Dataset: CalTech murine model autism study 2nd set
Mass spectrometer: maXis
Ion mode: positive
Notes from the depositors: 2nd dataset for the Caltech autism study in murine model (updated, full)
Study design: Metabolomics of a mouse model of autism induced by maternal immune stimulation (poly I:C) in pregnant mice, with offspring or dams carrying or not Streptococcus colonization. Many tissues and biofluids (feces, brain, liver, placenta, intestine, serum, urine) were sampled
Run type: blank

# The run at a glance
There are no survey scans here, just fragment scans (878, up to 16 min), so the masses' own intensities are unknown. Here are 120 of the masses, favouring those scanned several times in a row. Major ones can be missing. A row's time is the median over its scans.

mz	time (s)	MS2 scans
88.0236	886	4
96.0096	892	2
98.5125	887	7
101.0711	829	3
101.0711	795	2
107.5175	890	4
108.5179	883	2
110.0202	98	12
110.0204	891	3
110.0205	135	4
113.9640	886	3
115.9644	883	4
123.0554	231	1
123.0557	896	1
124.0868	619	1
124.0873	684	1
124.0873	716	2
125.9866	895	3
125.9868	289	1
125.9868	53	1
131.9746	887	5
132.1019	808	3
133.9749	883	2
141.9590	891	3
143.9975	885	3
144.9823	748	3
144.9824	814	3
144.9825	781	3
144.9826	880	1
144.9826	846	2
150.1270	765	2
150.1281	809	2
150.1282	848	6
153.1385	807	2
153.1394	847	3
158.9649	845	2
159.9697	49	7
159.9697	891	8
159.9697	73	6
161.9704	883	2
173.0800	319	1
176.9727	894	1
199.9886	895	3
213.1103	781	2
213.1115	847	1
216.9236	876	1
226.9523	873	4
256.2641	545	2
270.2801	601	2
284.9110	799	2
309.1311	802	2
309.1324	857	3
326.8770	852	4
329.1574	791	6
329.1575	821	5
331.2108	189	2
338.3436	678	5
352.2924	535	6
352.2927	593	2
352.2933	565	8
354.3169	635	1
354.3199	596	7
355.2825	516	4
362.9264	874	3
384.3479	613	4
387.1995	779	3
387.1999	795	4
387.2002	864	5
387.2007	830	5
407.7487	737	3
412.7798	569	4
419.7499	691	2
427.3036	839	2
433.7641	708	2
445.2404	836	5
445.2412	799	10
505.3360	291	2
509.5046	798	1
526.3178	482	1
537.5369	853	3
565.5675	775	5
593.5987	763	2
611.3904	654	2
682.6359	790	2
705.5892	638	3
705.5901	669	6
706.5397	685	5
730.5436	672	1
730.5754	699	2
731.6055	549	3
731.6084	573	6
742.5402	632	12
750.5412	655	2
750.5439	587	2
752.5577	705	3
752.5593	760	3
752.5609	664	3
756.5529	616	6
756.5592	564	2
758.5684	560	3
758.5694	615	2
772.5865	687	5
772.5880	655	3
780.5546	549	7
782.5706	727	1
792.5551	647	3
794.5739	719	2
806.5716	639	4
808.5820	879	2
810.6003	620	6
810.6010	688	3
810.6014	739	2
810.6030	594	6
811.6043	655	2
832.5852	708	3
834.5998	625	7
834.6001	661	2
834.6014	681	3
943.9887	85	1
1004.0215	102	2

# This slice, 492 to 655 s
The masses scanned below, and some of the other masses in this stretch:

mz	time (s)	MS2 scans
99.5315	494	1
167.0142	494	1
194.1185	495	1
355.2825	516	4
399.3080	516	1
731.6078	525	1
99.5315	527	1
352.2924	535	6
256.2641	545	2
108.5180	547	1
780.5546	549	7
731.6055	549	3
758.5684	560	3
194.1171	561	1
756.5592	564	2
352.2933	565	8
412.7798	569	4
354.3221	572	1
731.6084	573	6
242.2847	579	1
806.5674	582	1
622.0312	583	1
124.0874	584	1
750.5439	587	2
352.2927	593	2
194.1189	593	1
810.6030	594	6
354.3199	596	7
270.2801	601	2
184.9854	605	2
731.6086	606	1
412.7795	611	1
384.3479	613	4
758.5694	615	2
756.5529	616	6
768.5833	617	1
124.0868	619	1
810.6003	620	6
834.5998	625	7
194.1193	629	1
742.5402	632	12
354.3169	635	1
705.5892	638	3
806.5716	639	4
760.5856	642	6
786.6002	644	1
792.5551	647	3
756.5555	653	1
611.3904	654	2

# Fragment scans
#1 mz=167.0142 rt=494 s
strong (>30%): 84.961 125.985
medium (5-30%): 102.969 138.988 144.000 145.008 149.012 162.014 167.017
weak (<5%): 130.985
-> Likely manganese adduct ion: MnC6H10NO+.

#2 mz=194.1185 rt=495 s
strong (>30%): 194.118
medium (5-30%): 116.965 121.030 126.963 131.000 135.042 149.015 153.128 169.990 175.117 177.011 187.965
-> Ion formula probably C11H16NO2+. A better scan would help confirm this.

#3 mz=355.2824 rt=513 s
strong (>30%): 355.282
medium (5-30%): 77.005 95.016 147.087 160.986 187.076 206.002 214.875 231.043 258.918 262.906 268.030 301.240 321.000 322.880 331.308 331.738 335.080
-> Ion formula probably C21H39O4+. A better scan would help confirm this.

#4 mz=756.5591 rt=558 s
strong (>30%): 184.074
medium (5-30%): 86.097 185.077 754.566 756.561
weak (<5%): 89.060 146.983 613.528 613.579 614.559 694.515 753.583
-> Likely formula C42H78NO8P ([M+H]+, ion C42H79NO8P+). Likely class: Glycerophospholipids.
Assigned peaks:
- 756.561 = precursor
- 184.074 = C5H15NO4P+
- 86.097 = C5H12N+

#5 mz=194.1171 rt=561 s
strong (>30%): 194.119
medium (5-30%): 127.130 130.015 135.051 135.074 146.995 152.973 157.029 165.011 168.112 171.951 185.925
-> Ion formula probably C11H16NO2+. A better scan would help confirm this. Some main peaks are unassigned, so the spectrum may be mixed.

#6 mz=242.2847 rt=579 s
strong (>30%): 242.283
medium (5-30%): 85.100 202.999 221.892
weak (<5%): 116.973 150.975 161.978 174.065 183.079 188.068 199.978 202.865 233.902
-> Composition C16H36N+; not identified further.

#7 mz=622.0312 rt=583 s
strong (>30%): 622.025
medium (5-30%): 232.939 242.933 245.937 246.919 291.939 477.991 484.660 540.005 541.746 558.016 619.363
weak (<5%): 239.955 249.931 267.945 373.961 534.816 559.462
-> Losses from the precursor: CH2O2 + H2O to 558.016. No formula scored well. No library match.

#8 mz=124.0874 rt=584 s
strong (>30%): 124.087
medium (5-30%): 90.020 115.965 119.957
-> Ion formula probably C6H10N3+.

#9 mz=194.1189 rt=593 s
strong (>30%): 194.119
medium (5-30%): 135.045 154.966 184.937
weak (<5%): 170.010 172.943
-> Ion formula probably C11H16NO2+. A better scan would help confirm this.

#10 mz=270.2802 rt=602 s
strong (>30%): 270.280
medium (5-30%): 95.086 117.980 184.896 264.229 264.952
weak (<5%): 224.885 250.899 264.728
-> Composition C17H36NO+; not identified further. A better scan would help confirm this.

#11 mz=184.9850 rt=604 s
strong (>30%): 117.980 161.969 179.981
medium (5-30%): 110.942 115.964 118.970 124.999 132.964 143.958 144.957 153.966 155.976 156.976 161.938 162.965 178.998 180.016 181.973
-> Reads as inorganic or metal-containing ion. A better scan would help confirm this.

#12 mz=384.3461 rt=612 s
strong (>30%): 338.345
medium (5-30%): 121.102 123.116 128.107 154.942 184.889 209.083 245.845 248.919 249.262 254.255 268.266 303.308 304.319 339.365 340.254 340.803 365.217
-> Ion formula probably C23H46NO3+.
Assigned peaks:
- 338.345 = C22H44NO+ (loss of CH2O2)
- 128.107 = C7H14NO+
- 123.116 = C9H15+
- 121.102 = C9H13+

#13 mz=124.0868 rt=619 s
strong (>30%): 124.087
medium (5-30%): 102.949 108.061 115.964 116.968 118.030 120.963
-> Composition C6H10N3+; not identified further. A better scan would help confirm this.

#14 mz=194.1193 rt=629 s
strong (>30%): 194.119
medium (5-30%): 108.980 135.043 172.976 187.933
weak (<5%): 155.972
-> Ion formula probably C11H16NO2+. A better scan would help confirm this.

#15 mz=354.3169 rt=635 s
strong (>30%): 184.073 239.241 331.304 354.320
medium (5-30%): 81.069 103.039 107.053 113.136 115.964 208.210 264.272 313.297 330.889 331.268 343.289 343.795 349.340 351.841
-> No formula scored well. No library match.

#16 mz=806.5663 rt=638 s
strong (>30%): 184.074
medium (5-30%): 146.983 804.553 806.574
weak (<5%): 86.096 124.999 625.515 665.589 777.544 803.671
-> Likely formula C46H80NO8P ([M+H]+, ion C46H81NO8P+). Likely class: Glycerophospholipids.
Assigned peaks:
- 806.574 = precursor
- 184.074 = C5H15NO4P+
- 146.983 = C4H4O4P+

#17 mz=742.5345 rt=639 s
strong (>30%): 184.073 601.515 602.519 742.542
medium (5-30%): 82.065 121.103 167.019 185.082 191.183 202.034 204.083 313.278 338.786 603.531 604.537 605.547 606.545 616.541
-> Ion formula probably C41H77NO8P+. Likely class: Glycerophospholipids.
Assigned peaks:
- 742.542 = precursor
- 606.545 = C38H72NO4+
- 313.278 = C22H35N+•
- 204.083 = C15H10N+
- 185.082 = C9H13O4+
- 184.073 = C5H15NO4P+
- 82.065 = C5H8N+

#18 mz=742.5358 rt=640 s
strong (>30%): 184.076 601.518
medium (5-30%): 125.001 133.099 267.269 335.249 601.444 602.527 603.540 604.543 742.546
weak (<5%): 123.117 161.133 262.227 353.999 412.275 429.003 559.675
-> Composition C41H77NO8P+; not identified further. Likely class: Glycerophospholipids.
Assigned peaks:
- 742.546 = precursor
- 603.540 = C39H71O4+
- 602.527 = C35H73NO4P+
- 601.518 = C39H69O4+
- 267.269 = C18H35O+
- 184.076 = C12H10NO+
- 161.133 = C12H17+
- 125.001 = C2H6O4P+
- 123.117 = C9H15+

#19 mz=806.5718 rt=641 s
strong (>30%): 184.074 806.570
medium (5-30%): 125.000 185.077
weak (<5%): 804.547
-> [M+H]+ of PC 38:6, C46H80NO8P (rule-based lipid annotation).
Assigned peaks:
- 806.570 = precursor
- 184.074 = C5H15NO4P+
- 125.000 = C2H6O4P+

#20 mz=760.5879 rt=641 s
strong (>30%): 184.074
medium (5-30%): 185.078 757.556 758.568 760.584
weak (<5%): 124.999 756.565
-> phosphatidylcholine; PC 34:1; C42H82NO8P; [M+H]+.
Assigned peaks:
- 760.584 = precursor
- 184.074 = C5H15NO4P+
- 124.999 = C2H6O4P+

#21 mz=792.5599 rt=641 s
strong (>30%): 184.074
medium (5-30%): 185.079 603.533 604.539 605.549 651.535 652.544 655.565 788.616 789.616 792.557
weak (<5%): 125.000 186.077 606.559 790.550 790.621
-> Composition C45H79NO8P+; not identified further. Likely class: Glycerophospholipids.
Assigned peaks:
- 792.557 = precursor
- 655.565 = C43H75O4+
- 652.544 = C39H75NO4P+
- 651.535 = C43H71O4+
- 605.549 = C39H73O4+
- 603.533 = C39H71O4+
- 184.074 = C5H15NO4P+

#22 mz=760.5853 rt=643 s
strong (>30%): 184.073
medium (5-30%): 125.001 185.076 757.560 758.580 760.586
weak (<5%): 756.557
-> phosphatidylcholine; PC 34:1; C42H82NO8P; [M+H]+. Sum composition; the individual chains are not resolved.
Assigned peaks:
- 760.586 = precursor
- 184.073 = C5H15NO4P+
- 125.001 = C2H6O4P+

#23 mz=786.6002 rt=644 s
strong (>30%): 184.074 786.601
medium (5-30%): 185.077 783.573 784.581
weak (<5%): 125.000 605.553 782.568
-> Lipid: PC 36:2 (C44H84NO8P, [M+H]+).
Assigned peaks:
- 786.601 = precursor
- 184.074 = C5H15NO4P+

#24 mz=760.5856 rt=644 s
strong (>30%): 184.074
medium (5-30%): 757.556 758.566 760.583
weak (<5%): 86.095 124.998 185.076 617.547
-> phosphatidylcholine; PC 34:1; C42H82NO8P; [M+H]+.
Assigned peaks:
- 760.583 = precursor
- 184.074 = C5H15NO4P+

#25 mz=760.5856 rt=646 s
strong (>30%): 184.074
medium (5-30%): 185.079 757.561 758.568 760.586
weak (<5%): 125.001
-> Level 3: PC 34:1 | C42H82NO8P | [M+H]+. Sum composition; the individual chains are not resolved.
Assigned peaks:
- 760.586 = precursor
- 184.074 = C5H15NO4P+
- 125.001 = C2H6O4P+

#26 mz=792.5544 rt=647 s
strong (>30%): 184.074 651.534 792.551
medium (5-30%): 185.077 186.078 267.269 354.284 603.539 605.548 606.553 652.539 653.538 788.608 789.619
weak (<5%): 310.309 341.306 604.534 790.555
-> Composition C45H79NO8P+; not identified further.

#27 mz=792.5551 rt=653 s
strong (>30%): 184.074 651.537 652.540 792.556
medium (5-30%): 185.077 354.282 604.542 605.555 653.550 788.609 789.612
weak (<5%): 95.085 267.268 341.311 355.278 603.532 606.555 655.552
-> Composition C45H79NO8P+; not identified further. Likely class: Glycerophospholipids.
Assigned peaks:
- 792.556 = precursor
- 653.550 = C43H73O4+
- 651.537 = C43H71O4+
- 354.282 = C24H36NO+
- 184.074 = C5H15NO4P+

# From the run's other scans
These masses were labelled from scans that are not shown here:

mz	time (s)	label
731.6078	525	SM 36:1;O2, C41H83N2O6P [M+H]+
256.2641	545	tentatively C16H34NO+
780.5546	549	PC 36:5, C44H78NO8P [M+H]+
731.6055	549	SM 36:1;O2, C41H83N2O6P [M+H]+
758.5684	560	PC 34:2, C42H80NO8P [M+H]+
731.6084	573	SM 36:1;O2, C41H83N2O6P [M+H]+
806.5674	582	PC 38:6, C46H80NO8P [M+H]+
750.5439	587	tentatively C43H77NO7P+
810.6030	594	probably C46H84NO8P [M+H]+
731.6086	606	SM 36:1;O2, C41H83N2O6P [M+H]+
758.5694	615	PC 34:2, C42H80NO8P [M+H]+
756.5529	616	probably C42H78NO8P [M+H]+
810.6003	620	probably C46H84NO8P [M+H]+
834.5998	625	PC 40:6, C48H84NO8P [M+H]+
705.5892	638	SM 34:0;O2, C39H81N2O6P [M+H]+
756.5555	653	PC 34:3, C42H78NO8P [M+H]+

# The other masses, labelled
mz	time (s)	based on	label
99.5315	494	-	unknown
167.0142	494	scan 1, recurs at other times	probably a manganese adduct ion (perhaps background, or a peak's tail)
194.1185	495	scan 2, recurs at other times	tentatively C11H16NO2+ (perhaps background, or a peak's tail)
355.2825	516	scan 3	tentatively C21H39O4+
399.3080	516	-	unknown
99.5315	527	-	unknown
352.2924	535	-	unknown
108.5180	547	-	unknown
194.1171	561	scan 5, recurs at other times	tentatively C11H16NO2+ (the spectrum may be mixed) (perhaps background, or a peak's tail)
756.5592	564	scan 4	probably C42H78NO8P [M+H]+
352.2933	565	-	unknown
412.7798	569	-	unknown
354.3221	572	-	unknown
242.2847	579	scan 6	probably C16H36N+
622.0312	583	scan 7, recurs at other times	unknown (perhaps background, or a peak's tail)
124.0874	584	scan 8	tentatively C6H10N3+
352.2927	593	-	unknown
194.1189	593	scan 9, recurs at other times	tentatively C11H16NO2+ (perhaps background, or a peak's tail)
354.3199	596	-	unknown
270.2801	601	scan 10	probably C17H36NO+
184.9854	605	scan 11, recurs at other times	probably an inorganic or metal-containing ion (perhaps background, or a peak's tail)
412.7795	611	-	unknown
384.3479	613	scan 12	tentatively C23H46NO3+
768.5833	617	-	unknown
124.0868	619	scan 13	probably C6H10N3+
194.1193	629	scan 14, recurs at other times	tentatively C11H16NO2+ (perhaps background, or a peak's tail)
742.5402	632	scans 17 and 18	tentatively C41H77NO8P+
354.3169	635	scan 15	unknown
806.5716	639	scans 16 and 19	PC 38:6, C46H80NO8P [M+H]+
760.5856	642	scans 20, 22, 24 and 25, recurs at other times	PC 34:1, C42H82NO8P [M+H]+ (perhaps background, or a peak's tail)
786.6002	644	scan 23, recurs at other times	PC 36:2, C44H84NO8P [M+H]+ (perhaps background, or a peak's tail)
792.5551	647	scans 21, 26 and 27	C45H79NO8P+
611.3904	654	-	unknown